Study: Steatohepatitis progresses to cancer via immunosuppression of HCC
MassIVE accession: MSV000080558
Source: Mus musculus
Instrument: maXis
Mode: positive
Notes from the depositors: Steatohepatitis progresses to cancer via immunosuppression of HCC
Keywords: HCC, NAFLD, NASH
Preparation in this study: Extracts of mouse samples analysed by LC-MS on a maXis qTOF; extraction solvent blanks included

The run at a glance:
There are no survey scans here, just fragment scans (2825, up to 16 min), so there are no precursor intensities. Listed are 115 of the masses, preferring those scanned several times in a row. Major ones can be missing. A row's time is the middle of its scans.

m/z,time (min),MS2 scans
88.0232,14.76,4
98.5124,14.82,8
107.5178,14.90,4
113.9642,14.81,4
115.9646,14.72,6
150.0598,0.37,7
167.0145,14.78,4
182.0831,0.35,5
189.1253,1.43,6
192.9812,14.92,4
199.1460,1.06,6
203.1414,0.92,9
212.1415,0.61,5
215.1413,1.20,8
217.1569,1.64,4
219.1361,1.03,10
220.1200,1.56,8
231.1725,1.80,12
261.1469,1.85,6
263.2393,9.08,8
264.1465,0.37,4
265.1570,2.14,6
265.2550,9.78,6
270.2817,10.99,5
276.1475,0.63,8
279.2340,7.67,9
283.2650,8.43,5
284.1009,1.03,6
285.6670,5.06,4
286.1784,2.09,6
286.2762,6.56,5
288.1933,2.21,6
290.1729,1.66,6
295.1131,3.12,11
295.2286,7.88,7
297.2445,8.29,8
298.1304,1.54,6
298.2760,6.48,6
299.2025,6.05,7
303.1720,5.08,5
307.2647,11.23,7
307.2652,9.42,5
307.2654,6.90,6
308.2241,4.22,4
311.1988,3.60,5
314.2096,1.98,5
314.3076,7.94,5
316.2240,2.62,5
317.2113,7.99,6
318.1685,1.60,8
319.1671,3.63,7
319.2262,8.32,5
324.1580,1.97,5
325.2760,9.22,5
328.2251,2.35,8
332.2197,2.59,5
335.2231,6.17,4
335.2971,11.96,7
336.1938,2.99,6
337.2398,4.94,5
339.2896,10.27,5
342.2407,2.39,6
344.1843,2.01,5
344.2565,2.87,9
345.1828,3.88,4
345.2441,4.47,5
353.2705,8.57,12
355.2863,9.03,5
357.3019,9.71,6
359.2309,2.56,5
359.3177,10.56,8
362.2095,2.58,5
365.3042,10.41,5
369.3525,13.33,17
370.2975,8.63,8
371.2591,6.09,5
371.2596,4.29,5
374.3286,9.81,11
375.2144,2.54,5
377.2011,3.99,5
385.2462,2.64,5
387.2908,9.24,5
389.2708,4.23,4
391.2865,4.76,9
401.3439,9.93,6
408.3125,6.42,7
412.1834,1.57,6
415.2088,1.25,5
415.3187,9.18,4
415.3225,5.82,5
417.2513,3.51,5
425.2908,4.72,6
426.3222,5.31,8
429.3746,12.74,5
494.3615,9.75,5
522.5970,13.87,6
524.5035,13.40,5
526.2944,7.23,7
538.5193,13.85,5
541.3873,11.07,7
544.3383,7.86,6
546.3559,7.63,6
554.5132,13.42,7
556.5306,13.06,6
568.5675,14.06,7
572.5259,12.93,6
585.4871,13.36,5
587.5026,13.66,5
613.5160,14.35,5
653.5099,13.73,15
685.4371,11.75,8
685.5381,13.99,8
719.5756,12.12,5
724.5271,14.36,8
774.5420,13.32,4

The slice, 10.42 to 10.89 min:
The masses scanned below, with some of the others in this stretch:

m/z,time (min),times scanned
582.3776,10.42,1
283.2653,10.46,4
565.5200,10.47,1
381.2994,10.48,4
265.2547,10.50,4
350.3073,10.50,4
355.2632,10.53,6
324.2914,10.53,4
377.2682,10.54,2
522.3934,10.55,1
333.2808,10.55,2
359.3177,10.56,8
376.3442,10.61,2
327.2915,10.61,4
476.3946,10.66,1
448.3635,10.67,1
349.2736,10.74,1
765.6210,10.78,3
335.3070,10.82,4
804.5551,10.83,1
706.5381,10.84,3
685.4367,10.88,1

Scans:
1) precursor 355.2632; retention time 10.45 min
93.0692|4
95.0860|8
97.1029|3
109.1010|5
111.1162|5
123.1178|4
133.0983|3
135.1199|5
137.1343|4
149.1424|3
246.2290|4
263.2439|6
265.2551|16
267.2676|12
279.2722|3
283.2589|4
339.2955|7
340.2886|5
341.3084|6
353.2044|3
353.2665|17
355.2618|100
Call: Tentative composition C22H36NaO2+. This ion alone may not settle the call.
Peak assignments:
  95.0860: C7H11+
  97.1029: C7H13+
  111.1162: C8H15+
  123.1178: C9H15+
  137.1343: C10H17+
  265.2551: C18H33O+
  267.2676: C18H35O+
  279.2722: C19H35O+
  355.2618: C22H36NaO2+ (precursor)

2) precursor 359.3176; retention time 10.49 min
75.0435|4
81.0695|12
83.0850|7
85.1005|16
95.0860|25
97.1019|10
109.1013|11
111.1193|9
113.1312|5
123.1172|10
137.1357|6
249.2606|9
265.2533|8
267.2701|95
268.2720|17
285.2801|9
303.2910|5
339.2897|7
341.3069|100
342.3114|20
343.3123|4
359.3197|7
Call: The ion is C21H43O4+. Likely class: Glycerolipids.
Peak assignments:
  81.0695: C6H9+
  83.0850: C6H11+
  85.1005: C6H13+
  95.0860: C7H11+
  97.1019: C7H13+
  109.1013: C8H13+
  111.1193: C8H15+
  113.1312: C8H17+
  123.1172: C9H15+
  249.2606: C18H33+
  265.2533: C18H33O+
  267.2701: C18H35O+
  285.2801: C18H37O2+
  303.2910: C18H39O3+
  341.3069: C21H41O3+
  359.3197: C21H43O4+ (precursor)

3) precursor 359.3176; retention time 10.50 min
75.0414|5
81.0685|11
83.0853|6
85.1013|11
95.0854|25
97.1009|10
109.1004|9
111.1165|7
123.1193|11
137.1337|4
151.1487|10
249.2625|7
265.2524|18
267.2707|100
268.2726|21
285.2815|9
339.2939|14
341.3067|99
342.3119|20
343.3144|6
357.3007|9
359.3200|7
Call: The ion is C21H43O4+. Likely class: Glycerolipids.
Peak assignments:
  81.0685: C6H9+
  83.0853: C6H11+
  85.1013: C6H13+
  95.0854: C7H11+
  97.1009: C7H13+
  109.1004: C8H13+
  111.1165: C8H15+
  123.1193: C9H15+
  137.1337: C10H17+
  151.1487: C11H19+
  265.2524: C18H33O+
  267.2707: C18H35O+
  285.2815: C18H37O2+
  341.3067: C21H41O3+
  359.3200: C21H43O4+ (precursor)

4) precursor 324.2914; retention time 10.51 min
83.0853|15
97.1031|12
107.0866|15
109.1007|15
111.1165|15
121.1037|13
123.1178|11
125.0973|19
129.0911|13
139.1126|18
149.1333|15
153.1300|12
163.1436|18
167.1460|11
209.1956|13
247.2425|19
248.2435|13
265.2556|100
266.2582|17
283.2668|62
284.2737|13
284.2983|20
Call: The ion is C20H38NO2+.
Peak assignments:
  83.0853: C6H11+
  97.1031: C7H13+
  107.0866: C8H11+
  109.1007: C8H13+
  111.1165: C8H15+
  121.1037: C9H13+
  123.1178: C9H15+
  125.0973: C8H13O+
  129.0911: C7H13O2+
  139.1126: C9H15O+
  149.1333: C11H17+
  153.1300: C10H17O+
  247.2425: C18H31+
  265.2556: C18H33O+
  283.2668: C18H35O2+

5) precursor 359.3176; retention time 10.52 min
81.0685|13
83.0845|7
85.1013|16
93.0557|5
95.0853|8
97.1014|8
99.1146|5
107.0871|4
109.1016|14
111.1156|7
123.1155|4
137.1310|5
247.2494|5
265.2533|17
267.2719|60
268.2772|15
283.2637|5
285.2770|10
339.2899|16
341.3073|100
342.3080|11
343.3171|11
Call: The ion is C21H43O4+. Likely class: Glycerolipids.
Peak assignments:
  81.0685: C6H9+
  83.0845: C6H11+
  85.1013: C6H13+
  93.0557: C3H9O3+
  95.0853: C7H11+
  97.1014: C7H13+
  109.1016: C8H13+
  111.1156: C8H15+
  265.2533: C18H33O+
  267.2719: C18H35O+
  283.2637: C18H35O2+
  285.2770: C18H37O2+
  341.3073: C21H41O3+

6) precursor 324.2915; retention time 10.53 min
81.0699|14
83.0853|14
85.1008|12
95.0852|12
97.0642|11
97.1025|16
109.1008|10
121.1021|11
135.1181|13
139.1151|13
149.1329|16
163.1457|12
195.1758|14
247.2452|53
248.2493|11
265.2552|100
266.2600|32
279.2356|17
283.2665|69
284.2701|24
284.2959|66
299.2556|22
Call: Tentative composition C20H38NO2+. A better scan would help confirm this.
Peak assignments:
  81.0699: C6H9+
  83.0853: C6H11+
  85.1008: C6H13+
  95.0852: C7H11+
  97.0642: C6H9O+
  97.1025: C7H13+
  109.1008: C8H13+
  121.1021: C9H13+
  135.1181: C10H15+
  149.1329: C11H17+
  195.1758: C13H23O+
  247.2452: C18H31+
  265.2552: C18H33O+
  279.2356: C18H31O2+
  283.2665: C18H35O2+

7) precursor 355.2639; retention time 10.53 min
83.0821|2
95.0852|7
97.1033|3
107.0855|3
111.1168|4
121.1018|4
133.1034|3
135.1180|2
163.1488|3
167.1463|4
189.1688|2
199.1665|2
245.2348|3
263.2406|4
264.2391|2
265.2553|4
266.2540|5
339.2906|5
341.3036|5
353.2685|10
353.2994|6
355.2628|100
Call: The ion is C22H36NaO2+. This ion alone may not settle the call.

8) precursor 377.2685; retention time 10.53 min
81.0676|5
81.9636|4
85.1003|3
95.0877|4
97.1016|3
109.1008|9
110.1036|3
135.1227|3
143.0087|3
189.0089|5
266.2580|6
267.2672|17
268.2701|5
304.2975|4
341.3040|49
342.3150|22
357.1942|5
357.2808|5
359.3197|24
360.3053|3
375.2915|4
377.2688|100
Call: Tentative composition C21H38NaO4+. This ion alone may not settle the call.

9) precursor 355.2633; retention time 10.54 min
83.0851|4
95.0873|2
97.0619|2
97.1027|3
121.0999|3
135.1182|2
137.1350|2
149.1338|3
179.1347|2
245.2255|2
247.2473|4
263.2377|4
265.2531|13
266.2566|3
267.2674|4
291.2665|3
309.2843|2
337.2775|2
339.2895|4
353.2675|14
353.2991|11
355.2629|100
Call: The ion is C22H36NaO2+. This ion alone may not settle the call.

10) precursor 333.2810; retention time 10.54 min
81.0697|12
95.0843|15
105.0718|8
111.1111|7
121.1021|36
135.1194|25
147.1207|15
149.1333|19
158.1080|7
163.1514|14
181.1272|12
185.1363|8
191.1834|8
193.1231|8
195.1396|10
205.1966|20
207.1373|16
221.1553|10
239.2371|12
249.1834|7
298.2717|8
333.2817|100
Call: The ion is C22H37O2+.
Peak assignments:
  81.0697: C6H9+
  95.0843: C7H11+
  105.0718: C8H9+
  121.1021: C9H13+
  135.1194: C10H15+
  149.1333: C11H17+
  193.1231: C12H17O2+
  195.1396: C12H19O2+
  205.1966: C15H25+
  207.1373: C13H19O2+
  221.1553: C14H21O2+
  239.2371: C16H31O+
  249.1834: C16H25O2+
  333.2817: C22H37O2+ (precursor)

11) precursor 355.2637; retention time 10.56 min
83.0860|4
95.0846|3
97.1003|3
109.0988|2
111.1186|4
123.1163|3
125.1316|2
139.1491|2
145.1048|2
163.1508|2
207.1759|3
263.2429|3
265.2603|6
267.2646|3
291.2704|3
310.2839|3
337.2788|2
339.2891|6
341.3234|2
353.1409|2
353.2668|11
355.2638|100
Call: The ion is C22H36NaO2+. This ion alone may not settle the call.

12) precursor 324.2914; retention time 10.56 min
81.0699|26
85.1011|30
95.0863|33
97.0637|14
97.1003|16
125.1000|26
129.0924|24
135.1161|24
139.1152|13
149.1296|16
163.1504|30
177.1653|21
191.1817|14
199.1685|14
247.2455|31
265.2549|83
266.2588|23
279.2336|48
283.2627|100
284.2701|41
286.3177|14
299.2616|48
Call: Tentative composition C20H38NO2+. A better scan would help confirm this.
Peak assignments:
  81.0699: C6H9+
  85.1011: C6H13+
  95.0863: C7H11+
  97.0637: C6H9O+
  97.1003: C7H13+
  129.0924: C7H13O2+
  135.1161: C10H15+
  163.1504: C12H19+
  177.1653: C13H21+
  191.1817: C14H23+
  199.1685: C12H23O2+
  247.2455: C18H31+
  265.2549: C18H33O+
  279.2336: C18H31O2+
  283.2627: C18H35O2+

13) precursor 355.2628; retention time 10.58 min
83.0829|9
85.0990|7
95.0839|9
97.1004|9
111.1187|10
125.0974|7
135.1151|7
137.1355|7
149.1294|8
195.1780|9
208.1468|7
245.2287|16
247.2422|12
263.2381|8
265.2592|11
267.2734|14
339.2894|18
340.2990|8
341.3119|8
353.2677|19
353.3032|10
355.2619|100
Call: The ion is C22H36NaO2+. This ion alone may not settle the call.

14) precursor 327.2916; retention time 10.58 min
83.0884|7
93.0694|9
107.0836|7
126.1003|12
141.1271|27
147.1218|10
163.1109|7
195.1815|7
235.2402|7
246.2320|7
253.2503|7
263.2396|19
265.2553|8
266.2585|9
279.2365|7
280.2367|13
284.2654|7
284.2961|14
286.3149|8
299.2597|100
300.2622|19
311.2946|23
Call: Tentative composition C20H39O3+. A better scan would help confirm this.
Peak assignments:
  93.0694: C7H9+
  141.1271: C9H17O+
  163.1109: C11H15O+
  263.2396: C18H31O+
  265.2553: C18H33O+
  279.2365: C18H31O2+
  299.2597: C18H35O3+

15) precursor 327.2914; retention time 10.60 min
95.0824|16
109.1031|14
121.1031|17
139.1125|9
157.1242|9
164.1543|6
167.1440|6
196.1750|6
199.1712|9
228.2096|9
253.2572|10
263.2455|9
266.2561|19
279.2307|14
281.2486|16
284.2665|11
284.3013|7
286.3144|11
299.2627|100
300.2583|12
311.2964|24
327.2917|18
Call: Tentative composition C20H39O3+. A better scan would help confirm this.
Ranked candidates for C20H38O3 [M+H]+:
  ethyl 10-oxooctadecanoate, CCCCCCCCC(=O)CCCCCCCCC(=O)OCC 0.04
  ethyl 12-oxooctadecanoate, CCCCCCC(=O)CCCCCCCCCCC(=O)OCC 0.04
  ethyl 8-(3-octyloxiran-2-yl)octanoate, CCCCCCCCC1OC1CCCCCCCC(=O)OCC 0.03
  ethyl 7-oxooctadecanoate, CCCCCCCCCCCC(=O)CCCCCC(=O)OCC 0.03
  none of these 0.86
Peak assignments:
  109.1031: C8H13+
  121.1031: C9H13+
  139.1125: C9H15O+
  157.1242: C9H17O2+
  167.1440: C11H19O+
  199.1712: C12H23O2+
  279.2307: C18H31O2+
  281.2486: C18H33O2+
  299.2627: C18H35O3+
  327.2917: C20H39O3+ (precursor)

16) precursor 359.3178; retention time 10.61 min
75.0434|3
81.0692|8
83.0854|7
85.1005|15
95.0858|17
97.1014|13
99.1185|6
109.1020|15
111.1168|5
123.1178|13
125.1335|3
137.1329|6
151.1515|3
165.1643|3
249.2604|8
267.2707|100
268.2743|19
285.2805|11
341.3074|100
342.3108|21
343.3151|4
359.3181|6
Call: Level 3: C21H42O4 | [M+H]+ | MG 18:0 or isomer. Branching and the place of the chain on the backbone are not determined.
Peak assignments:
  75.0434: C3H7O2+
  81.0692: C6H9+
  83.0854: C6H11+
  85.1005: C6H13+
  95.0858: C7H11+
  97.1014: C7H13+
  99.1185: C7H15+
  109.1020: C8H13+
  111.1168: C8H15+
  123.1178: C9H15+
  125.1335: C9H17+
  137.1329: C10H17+
  165.1643: C12H21+
  249.2604: C18H33+
  267.2707: C18H35O+
  285.2805: C18H37O2+
  341.3074: C21H41O3+
  359.3181: C21H43O4+ (precursor)

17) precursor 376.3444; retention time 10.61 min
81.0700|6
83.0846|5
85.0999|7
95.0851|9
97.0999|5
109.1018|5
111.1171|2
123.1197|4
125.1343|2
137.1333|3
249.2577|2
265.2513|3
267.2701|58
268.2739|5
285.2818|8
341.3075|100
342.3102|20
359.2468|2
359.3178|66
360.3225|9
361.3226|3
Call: Appears at about the same time as scan 16, and the two masses fit one molecule, C21H42O4, as [M+H]+ there and [M+NH4]+ here. Probably MG 18:0, C21H42O4, as [M+NH4]+.
Peak assignments:
  81.0700: C6H9+
  83.0846: C6H11+
  85.0999: C6H13+
  95.0851: C7H11+
  97.0999: C7H13+
  109.1018: C8H13+
  267.2701: C18H35O+
  285.2818: C18H37O2+
  341.3075: C21H41O3+
  359.3178: C21H43O4+

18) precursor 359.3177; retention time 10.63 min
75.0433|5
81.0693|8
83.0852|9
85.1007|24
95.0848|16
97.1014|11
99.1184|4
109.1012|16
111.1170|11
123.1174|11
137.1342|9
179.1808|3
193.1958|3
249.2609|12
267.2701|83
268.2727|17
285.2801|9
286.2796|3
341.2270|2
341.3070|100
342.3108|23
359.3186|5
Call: Comes out with scan 17, and the two masses fit one molecule, C21H42O4, as [M+NH4]+ there and [M+H]+ here. Level 3: C21H42O4 | [M+H]+ | MG 18:0 or isomer.
Peak assignments:
  75.0433: C3H7O2+
  81.0693: C6H9+
  83.0852: C6H11+
  85.1007: C6H13+
  95.0848: C7H11+
  97.1014: C7H13+
  99.1184: C7H15+
  109.1012: C8H13+
  111.1170: C8H15+
  123.1174: C9H15+
  137.1342: C10H17+
  179.1808: C13H23+
  249.2609: C18H33+
  267.2701: C18H35O+
  285.2801: C18H37O2+
  341.3070: C21H41O3+
  359.3186: C21H43O4+ (precursor)

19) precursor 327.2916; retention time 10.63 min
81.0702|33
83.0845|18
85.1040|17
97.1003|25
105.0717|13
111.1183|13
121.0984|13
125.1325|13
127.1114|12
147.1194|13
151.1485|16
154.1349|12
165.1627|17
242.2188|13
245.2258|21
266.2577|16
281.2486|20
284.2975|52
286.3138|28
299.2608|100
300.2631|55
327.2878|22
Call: Tentative composition C20H39O3+. A better scan would help confirm this.
Ranked candidates for C20H38O3 [M+H]+:
  ethyl 3-oxooctadecanoate, CCCCCCCCCCCCCCCC(=O)CC(=O)OCC 0.10
  ethyl 8-(3-octyloxiran-2-yl)octanoate, CCCCCCCCC1OC1CCCCCCCC(=O)OCC 0.06
  ethyl 10-oxooctadecanoate, CCCCCCCCC(=O)CCCCCCCCC(=O)OCC 0.03
  none of these 0.81
Peak assignments:
  81.0702: C6H9+
  83.0845: C6H11+
  97.1003: C7H13+
  105.0717: C8H9+
  111.1183: C8H15+
  125.1325: C9H17+
  127.1114: C8H15O+
  147.1194: C11H15+
  151.1485: C11H19+
  165.1627: C12H21+
  245.2258: C18H29+
  281.2486: C18H33O2+
  299.2608: C18H35O3+
  327.2878: C20H39O3+ (precursor)

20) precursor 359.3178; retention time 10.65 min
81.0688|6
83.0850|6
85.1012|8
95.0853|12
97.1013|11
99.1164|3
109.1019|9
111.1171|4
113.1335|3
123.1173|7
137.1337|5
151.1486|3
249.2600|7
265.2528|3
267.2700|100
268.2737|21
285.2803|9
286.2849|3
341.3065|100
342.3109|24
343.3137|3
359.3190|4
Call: Appears at about the same time as scan 17, and together they fit one molecule, C21H42O4, as [M+NH4]+ there and [M+H]+ here. The ion is then C21H43O4+.
Peak assignments:
  81.0688: C6H9+
  83.0850: C6H11+
  85.1012: C6H13+
  95.0853: C7H11+
  97.1013: C7H13+
  109.1019: C8H13+
  111.1171: C8H15+
  123.1173: C9H15+
  137.1337: C10H17+
  249.2600: C18H33+
  267.2700: C18H35O+
  285.2803: C18H37O2+
  341.3065: C21H41O3+
  359.3190: C21H43O4+ (precursor)

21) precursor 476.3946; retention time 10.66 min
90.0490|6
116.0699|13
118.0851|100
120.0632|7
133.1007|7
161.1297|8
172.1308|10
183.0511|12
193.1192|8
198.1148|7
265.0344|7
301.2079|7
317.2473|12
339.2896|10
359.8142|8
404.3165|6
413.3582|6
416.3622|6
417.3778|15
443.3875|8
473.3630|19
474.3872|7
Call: By mass alone: 118.0851 C5H12NO2+, 116.0699 C5H10NO2+.

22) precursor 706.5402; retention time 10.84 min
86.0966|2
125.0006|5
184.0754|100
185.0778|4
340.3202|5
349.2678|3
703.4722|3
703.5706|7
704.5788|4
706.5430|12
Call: phosphatidylcholine; PC 30:0; C38H76NO8P; [M+H]+.
Peak assignments:
  125.0006: C2H6O4P+
  340.3202: C21H42NO2+
  706.5430: C38H77NO8P+ (precursor)

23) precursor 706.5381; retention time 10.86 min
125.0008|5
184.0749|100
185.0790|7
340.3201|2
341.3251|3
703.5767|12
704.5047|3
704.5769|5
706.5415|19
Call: Lipid: PC 30:0 (C38H76NO8P, [M+H]+).
Peak assignments:
  125.0008: C2H6O4P+
  706.5415: C38H77NO8P+ (precursor)

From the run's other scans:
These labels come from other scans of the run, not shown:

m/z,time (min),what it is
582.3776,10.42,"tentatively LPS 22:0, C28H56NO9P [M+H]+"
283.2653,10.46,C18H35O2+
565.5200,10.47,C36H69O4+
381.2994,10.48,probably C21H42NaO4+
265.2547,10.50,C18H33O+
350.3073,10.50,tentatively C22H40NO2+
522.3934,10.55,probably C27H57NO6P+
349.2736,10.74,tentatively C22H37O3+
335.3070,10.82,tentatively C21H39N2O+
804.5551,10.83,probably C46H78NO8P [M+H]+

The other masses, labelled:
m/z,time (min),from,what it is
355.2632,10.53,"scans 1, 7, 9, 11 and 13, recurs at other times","tentatively C22H36NaO2+ (perhaps background, or a peak's tail)"
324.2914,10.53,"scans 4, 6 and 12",C20H38NO2+
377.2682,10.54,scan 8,tentatively C21H38NaO4+
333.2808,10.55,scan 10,C22H37O2+
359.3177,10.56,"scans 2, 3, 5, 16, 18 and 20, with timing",probably [M+H]+ of the molecule that gives 376.3442 (likely MG 18:0)
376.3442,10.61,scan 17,"likely MG 18:0, C21H42O4 [M+NH4]+"
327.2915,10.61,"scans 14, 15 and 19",tentatively C20H39O3+
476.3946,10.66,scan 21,unknown
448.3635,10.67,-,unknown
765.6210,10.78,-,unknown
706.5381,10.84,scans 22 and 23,"PC 30:0, C38H76NO8P [M+H]+"
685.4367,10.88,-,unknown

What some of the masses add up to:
- At 10.61 min, 2 masses probably come from one molecule, likely MG 18:0 (C21H42O4): 376.3442 [M+NH4]+ and 359.3177 [M+H]+.